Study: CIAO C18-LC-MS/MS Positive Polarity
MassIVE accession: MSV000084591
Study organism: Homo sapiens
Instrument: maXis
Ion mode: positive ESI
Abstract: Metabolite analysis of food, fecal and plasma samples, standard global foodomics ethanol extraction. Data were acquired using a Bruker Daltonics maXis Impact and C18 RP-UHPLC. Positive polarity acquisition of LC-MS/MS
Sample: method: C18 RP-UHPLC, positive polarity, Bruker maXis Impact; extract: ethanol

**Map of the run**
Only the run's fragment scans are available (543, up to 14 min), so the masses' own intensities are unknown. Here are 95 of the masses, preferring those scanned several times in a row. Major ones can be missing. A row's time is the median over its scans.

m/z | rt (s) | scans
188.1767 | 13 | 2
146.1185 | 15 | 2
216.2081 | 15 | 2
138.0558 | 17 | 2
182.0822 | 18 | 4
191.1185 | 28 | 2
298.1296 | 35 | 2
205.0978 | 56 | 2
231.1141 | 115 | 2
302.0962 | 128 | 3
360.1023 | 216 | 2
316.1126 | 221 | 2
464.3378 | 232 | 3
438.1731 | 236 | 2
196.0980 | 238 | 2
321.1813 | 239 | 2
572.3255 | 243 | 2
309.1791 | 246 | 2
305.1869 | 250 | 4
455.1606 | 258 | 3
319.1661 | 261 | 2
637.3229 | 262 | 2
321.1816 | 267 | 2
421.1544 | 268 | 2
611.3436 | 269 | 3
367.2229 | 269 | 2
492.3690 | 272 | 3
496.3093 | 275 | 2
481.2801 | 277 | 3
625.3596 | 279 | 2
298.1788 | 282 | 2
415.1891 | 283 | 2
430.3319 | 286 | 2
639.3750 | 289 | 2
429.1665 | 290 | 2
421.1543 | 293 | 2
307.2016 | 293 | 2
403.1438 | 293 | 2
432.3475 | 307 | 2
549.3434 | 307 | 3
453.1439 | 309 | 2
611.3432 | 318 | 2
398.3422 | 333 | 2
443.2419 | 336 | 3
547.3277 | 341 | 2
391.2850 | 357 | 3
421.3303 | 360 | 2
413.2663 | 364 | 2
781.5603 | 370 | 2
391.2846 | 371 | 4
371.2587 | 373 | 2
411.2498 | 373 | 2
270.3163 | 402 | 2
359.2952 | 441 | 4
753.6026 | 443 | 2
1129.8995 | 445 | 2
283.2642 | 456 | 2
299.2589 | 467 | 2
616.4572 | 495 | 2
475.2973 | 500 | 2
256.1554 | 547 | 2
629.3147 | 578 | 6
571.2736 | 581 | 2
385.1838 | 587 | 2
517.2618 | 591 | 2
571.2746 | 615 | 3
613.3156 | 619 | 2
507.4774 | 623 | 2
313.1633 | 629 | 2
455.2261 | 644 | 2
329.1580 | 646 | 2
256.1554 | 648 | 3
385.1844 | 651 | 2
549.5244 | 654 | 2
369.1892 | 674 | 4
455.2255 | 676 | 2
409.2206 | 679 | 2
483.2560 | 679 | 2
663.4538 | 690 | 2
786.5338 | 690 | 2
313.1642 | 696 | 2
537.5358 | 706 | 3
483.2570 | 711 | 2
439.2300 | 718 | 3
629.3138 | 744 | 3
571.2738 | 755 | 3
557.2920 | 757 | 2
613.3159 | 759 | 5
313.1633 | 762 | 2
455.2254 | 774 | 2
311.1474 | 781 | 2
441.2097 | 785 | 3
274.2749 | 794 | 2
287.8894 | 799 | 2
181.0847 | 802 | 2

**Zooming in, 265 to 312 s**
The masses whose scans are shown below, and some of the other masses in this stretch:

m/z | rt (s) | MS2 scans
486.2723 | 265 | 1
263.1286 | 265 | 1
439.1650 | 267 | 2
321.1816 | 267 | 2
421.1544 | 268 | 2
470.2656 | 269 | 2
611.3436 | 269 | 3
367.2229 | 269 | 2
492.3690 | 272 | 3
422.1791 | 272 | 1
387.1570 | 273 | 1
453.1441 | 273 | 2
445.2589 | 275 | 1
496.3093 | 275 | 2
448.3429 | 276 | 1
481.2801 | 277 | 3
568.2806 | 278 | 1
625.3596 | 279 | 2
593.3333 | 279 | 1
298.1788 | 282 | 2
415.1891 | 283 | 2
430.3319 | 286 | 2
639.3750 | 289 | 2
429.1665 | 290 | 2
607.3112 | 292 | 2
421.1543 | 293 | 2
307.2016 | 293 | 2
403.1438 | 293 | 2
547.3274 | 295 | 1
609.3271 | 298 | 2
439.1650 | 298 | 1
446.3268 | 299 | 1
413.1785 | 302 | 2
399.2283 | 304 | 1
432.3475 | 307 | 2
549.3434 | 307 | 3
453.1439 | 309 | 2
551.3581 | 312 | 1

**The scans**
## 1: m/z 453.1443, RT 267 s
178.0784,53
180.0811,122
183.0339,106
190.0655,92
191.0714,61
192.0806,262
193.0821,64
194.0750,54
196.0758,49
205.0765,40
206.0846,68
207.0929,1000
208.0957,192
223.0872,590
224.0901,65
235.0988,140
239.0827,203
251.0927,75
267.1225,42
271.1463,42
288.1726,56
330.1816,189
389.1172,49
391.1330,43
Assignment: C22H22ClN6O3+; most likely C22H21ClN6O3 as [M+H]+. No structure assigned. Confidence 0.89.
Annotated peaks: m/z 235.0988 C14H11N4+ | m/z 207.0929 C14H11N2+ | m/z 205.0765 C14H9N2+ | m/z 194.0750 C11H13ClN+ | m/z 190.0655 C14H8N+ | m/z 183.0339 C8H8ClN2O+ | m/z 180.0811 C13H10N+

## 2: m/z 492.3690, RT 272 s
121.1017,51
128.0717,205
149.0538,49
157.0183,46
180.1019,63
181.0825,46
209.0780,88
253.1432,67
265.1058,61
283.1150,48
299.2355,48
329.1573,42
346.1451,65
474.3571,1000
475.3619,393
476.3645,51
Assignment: Tentative composition C29H50NO5+. This scan alone may not settle the call.

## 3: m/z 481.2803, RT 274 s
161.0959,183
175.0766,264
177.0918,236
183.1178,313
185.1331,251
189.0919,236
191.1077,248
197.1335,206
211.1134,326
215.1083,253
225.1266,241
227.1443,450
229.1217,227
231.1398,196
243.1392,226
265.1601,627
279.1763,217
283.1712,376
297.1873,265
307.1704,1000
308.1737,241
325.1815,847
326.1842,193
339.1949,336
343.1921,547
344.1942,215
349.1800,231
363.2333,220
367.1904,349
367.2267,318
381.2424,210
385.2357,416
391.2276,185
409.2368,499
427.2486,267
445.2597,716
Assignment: Tentative composition C26H41O8+. This scan alone may not settle the call. Confidence 0.75.
Annotated peaks: m/z 445.2597 C26H37O6+ loss of 2 H2O | m/z 427.2486 C26H35O5+ loss of 3 H2O | m/z 391.2276 C26H31O3+ | m/z 381.2424 C25H33O3+ | m/z 367.2267 C24H31O3+ | m/z 367.1904 C23H27O4+ | m/z 363.2333 C25H31O2+ | m/z 349.1800 C23H25O3+ | m/z 243.1392 C16H19O2+ | m/z 231.1398 C15H19O2+ | m/z 227.1443 C16H19O+ | m/z 215.1083 C14H15O2+ | m/z 211.1134 C15H15O+ | m/z 197.1335 C15H17+ | m/z 191.1077 C12H15O2+ | m/z 189.0919 C12H13O2+ | m/z 185.1331 C14H17+ | m/z 183.1178 C14H15+ | m/z 177.0918 C11H13O2+ | m/z 175.0766 C11H11O2+ | m/z 161.0959 C11H13O+

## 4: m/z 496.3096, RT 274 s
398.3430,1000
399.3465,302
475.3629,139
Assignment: Tentative composition C27H46NO5S+. Confidence 0.52. Likely class: Steroids and steroid derivatives.
Annotated peaks: m/z 398.3430 C27H44NO+ loss of H2O4S

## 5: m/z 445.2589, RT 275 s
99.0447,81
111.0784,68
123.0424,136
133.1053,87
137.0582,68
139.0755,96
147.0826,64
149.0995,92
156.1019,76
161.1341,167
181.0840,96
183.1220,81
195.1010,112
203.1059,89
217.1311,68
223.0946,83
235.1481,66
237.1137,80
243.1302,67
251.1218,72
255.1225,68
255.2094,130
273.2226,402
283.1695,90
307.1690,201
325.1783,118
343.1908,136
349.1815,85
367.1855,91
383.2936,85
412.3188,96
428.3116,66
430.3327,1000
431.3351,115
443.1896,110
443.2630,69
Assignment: Tentative composition C26H37O6+. Some main peaks are unassigned, so the spectrum may be mixed.

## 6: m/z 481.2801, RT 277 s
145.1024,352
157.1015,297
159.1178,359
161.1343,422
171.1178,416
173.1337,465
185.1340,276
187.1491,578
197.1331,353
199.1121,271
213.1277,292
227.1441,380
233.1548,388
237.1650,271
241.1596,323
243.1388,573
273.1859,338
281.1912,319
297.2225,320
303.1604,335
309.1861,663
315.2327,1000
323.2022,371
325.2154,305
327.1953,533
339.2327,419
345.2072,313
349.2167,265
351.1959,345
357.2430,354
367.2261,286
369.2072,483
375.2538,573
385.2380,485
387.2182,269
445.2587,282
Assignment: Tentative composition C26H41O8+. Confidence 0.76.
Annotated peaks: m/z 445.2587 C26H37O6+ loss of 2 H2O | m/z 387.2182 C23H31O5+ | m/z 385.2380 C24H33O4+ | m/z 375.2538 C23H35O4+ loss of C3H6O4 | m/z 369.2072 C23H29O4+ | m/z 357.2430 C23H33O3+ loss of C3H8O5 | m/z 351.1959 C23H27O3+ | m/z 349.2167 C24H29O2+ | m/z 345.2072 C21H29O4+ loss of C5H12O4 | m/z 339.2327 C23H31O2+ | m/z 315.2327 C21H31O2+ loss of C5H10O6 | m/z 303.1604 C18H23O4+ loss of C8H18O4 | m/z 297.2225 C21H29O+ loss of C5H12O7 | m/z 273.1859 C18H25O2+ | m/z 243.1388 C16H19O2+ | m/z 241.1596 C17H21O+ | m/z 237.1650 C18H21+ | m/z 233.1548 C15H21O2+ | m/z 227.1441 C16H19O+ | m/z 213.1277 C15H17O+ | m/z 199.1121 C14H15O+ | m/z 197.1331 C15H17+ | m/z 187.1491 C14H19+ | m/z 185.1340 C14H17+ | m/z 173.1337 C13H17+ | m/z 171.1178 C13H15+ | m/z 161.1343 C12H17+ | m/z 159.1178 C12H15+ | m/z 157.1015 C12H13+ | m/z 145.1024 C11H13+

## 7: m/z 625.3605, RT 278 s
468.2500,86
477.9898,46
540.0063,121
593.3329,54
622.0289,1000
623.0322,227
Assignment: Composition C34H49N4O7+; not identified further. This scan alone may not settle the call. Some main peaks are unassigned, so the spectrum may be mixed.

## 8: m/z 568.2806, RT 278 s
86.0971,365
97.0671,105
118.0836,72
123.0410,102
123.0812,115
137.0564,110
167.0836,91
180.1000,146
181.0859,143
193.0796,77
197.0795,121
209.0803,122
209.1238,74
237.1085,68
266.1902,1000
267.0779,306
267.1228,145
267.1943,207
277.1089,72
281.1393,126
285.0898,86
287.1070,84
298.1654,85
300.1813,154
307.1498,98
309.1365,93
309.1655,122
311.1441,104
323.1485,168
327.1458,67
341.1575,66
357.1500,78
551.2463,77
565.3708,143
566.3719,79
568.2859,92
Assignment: Low-mass fragments fit 86.0971 C5H12N+. Possible markers: 86.0971 (leucine or isoleucine immonium).

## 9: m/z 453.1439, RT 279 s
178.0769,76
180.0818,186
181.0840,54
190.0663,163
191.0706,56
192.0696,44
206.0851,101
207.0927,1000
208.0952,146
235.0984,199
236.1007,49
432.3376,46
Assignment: C22H22ClN6O3+; most likely C22H21ClN6O3 as [M+H]+. No structure assigned. Confidence 0.93.
Annotated peaks: m/z 207.0927 C14H11N2+ | m/z 206.0851 C14H10N2+• | m/z 190.0663 C14H8N+ | m/z 180.0818 C13H10N+
Ranked candidates for C22H21ClN6O3 [M+H]+: CC(O)CCc1nc(Cl)c(C(=O)O)n1Cc1ccc(-c2ccccc2-c2nn[nH]n2)cc1 (in silico): 9% | CCCC(O)c1nc(Cl)c(C(=O)O)n1Cc1ccc(-c2ccccc2-c2nn[nH]n2)cc1 (in silico): 3% | something else: 88%

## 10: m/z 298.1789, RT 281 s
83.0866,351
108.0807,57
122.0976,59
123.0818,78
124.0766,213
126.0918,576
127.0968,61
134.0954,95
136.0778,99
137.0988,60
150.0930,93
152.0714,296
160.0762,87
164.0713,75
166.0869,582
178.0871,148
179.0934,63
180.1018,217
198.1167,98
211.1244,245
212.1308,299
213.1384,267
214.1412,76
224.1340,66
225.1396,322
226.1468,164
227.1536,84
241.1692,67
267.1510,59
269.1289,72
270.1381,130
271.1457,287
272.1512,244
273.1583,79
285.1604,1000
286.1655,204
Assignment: Low-mass fragments fit 150.0930 C9H12NO+, 122.0976 C8H12N+, 108.0807 C7H10N+, 83.0866 C6H11+.

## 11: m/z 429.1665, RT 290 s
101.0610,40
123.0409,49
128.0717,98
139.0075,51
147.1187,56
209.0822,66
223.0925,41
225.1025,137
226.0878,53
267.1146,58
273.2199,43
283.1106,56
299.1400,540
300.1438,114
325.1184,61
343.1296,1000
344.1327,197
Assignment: Tentative composition C25H26NaO5+. This ion alone may not settle the call.

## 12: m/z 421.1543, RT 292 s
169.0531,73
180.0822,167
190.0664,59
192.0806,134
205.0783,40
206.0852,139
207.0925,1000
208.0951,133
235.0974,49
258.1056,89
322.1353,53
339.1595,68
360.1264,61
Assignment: Level 2: Losartan Carboxaldehyde | C22H21ClN6O | [M+H]+ | CCCCc1nc(Cl)c(C=O)n1Cc1ccc(-c2ccccc2-c2nn[nH]n2)cc1.
Annotated peaks: m/z 207.0925 C14H11N2+ | m/z 206.0852 C14H10N2+• | m/z 192.0806 C14H10N+ | m/z 190.0664 C14H8N+ | m/z 180.0822 C13H10N+ | m/z 169.0531 C8H10ClN2+

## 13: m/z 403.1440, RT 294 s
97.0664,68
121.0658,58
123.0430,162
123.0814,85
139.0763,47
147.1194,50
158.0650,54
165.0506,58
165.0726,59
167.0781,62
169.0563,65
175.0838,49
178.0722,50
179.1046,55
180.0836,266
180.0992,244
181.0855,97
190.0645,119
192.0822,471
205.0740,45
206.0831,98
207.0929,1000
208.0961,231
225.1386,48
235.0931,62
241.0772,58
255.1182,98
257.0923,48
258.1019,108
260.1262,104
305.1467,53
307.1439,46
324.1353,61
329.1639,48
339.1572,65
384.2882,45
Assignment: Comes out with scan 12, and the two masses fit one molecule, C22H21ClN6O, as [M+H]+ there and [M+H-H2O]+ here. [M+H-H2O]+ of C22H21ClN6O; a weak lead is Losartan Carboxaldehyde, CCCCc1nc(Cl)c(C=O)n1Cc1ccc(-c2ccccc2-c2nn[nH]n2)cc1 or something close to it. This ion alone may not settle the call. Confidence 0.51.
Annotated peaks: m/z 241.0772 C17H9N2+ loss of C5H11ClN4 | m/z 225.1386 C15H17N2+ loss of C7H3ClN4 | m/z 207.0929 C14H11N2+ loss of C8H9ClN4 | m/z 192.0822 C14H10N+ | m/z 179.1046 C7H11N6+

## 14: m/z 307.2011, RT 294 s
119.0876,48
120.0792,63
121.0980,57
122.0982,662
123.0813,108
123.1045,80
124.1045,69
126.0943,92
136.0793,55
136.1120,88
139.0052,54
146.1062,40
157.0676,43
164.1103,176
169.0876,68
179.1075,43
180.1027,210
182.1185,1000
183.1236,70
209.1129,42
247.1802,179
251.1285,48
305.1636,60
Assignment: Tentative composition C17H27N2O3+. Confidence 0.51.
Annotated peaks: m/z 247.1802 C15H23N2O+ loss of C2H4O2 | m/z 182.1185 C10H16NO2+ loss of C7H11NO | m/z 180.1027 C10H14NO2+ loss of C7H13NO | m/z 179.1075 C11H15O2+ loss of C6H12N2O | m/z 169.0876 C9H13O3+ loss of C8H14N2 | m/z 136.1120 C9H14N+ loss of C8H13NO3 | m/z 121.0980 C4H13N2O2+ loss of C13H14O

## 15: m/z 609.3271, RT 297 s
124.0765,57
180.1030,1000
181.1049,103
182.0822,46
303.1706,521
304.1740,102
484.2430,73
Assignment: C33H45N4O7+; most likely C33H44N4O7 as [M+H]+. No structure assigned. Confidence 0.86. Likely class: Tetrapyrroles and derivatives.
Annotated peaks: m/z 303.1706 C17H23N2O3+ | m/z 182.0822 C9H12NO3+ | m/z 180.1030 C10H14NO2+ | m/z 124.0765 C7H10NO+

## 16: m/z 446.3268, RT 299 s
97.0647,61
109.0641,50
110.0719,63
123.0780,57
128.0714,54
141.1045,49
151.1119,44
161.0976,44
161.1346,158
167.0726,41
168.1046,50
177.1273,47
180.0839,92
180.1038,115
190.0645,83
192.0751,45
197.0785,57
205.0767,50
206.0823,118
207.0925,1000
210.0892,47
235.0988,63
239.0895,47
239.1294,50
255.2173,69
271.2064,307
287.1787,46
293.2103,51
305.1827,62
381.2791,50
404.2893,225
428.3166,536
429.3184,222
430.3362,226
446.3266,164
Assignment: Tentative composition C27H44NO4+. Some main peaks are unassigned, so the spectrum may be mixed.

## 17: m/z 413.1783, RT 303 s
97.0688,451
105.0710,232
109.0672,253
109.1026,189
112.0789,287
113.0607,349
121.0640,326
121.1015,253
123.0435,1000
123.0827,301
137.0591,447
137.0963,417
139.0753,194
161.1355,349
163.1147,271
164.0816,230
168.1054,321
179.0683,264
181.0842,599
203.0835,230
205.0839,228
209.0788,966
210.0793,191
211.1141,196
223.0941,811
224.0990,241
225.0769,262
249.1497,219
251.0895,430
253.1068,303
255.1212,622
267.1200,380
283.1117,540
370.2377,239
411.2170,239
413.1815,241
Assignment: Tentative composition C21H27F2O6+. Confidence 0.58. Likely class: Steroids and steroid derivatives.
Annotated peaks: m/z 413.1815 C21H27F2O6+ (precursor) | m/z 253.1068 C13H17O5+ loss of C8H10F2O | m/z 251.0895 C14H13F2O2+ loss of C7H14O4 | m/z 205.0839 C13H11F2+ | m/z 181.0842 C11H11F2+ | m/z 179.0683 C11H9F2+ | m/z 163.1147 C8H16FO2+ | m/z 161.1355 C9H18FO+ | m/z 139.0753 C8H11O2+ | m/z 137.0963 C9H13O+ | m/z 121.1015 C9H13+ | m/z 113.0607 C6H9O2+ | m/z 109.1026 C8H13+ | m/z 109.0672 C4H10FO2+
Ranked candidates for C21H26F2O6 [M+H]+: Fluocinolone, CC12C=CC(=O)C=C1C(F)CC1C3CC(O)C(O)(C(=O)CO)C3(C)CC(O)C12F: 47% | something else: 53%

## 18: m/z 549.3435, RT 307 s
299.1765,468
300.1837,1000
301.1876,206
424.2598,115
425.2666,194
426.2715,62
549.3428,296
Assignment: C32H45N4O4+; most likely C32H44N4O4 as [M+H]+. No structure assigned. Confidence 0.89. Likely class: Tetrapyrroles and derivatives. This scan alone may not settle the call.
Annotated peaks: m/z 549.3428 C32H45N4O4+ (precursor) | m/z 424.2598 C25H34N3O3+ loss of C7H11NO | m/z 300.1837 C18H24N2O2+• | m/z 299.1765 C18H23N2O2+

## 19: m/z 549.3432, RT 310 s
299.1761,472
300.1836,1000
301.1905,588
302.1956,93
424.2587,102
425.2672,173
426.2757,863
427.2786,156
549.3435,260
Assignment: C32H45N4O4+; most likely C32H44N4O4 as [M+H]+. No structure assigned. Confidence 0.94.
Annotated peaks: m/z 549.3435 C32H45N4O4+ (precursor) | m/z 426.2757 C25H36N3O3+ loss of C7H9NO | m/z 425.2672 C25H35N3O3+• | m/z 301.1905 C13H25N4O4+ | m/z 300.1836 C18H24N2O2+• | m/z 299.1761 C18H23N2O2+

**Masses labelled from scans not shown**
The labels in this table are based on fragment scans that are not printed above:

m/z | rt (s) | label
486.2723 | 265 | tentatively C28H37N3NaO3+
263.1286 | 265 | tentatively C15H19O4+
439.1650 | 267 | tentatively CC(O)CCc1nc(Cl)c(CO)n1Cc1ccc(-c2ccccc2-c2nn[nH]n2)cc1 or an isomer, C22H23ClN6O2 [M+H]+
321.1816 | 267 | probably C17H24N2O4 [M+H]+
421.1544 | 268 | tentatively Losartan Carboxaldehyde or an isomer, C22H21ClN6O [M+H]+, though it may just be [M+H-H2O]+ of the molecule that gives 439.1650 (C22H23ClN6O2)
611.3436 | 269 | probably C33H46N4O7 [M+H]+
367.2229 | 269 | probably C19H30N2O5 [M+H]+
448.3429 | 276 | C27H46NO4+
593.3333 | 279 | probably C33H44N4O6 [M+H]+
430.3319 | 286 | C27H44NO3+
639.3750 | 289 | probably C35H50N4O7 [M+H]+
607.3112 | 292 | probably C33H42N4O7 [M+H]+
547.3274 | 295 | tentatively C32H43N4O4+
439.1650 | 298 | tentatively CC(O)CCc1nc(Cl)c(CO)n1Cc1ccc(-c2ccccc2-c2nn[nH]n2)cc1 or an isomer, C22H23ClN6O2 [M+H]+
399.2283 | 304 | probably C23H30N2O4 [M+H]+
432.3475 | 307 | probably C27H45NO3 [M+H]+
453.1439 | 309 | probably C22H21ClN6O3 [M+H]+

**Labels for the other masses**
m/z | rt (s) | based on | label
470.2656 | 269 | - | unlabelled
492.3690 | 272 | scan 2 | tentatively C29H50NO5+
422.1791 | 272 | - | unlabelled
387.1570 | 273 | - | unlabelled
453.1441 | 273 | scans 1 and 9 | probably C22H21ClN6O3 [M+H]+
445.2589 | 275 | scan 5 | tentatively C26H37O6+ (the spectrum may be mixed)
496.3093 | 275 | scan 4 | tentatively C27H46NO5S+
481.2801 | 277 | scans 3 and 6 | tentatively C26H41O8+
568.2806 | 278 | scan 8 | unlabelled
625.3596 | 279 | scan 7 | probably C34H49N4O7+ (the spectrum may be mixed)
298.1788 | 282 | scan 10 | unlabelled
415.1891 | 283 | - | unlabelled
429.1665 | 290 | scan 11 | tentatively C25H26NaO5+
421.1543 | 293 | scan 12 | putatively Losartan Carboxaldehyde, C22H21ClN6O [M+H]+
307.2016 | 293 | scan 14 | tentatively C17H27N2O3+
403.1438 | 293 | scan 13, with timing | probably [M+H-H2O]+ of the molecule that gives 421.1543 (putatively Losartan Carboxaldehyde)
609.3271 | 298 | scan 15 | probably C33H44N4O7 [M+H]+
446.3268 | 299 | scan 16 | tentatively C27H44NO4+ (the spectrum may be mixed)
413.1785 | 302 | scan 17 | tentatively C21H27F2O6+
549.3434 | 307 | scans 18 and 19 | probably C32H44N4O4 [M+H]+
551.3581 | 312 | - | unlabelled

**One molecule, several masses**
- At 293 s, 2 masses probably come from one molecule, putatively Losartan Carboxaldehyde (C22H21ClN6O): 421.1543 [M+H]+ and 403.1438 [M+H-H2O]+.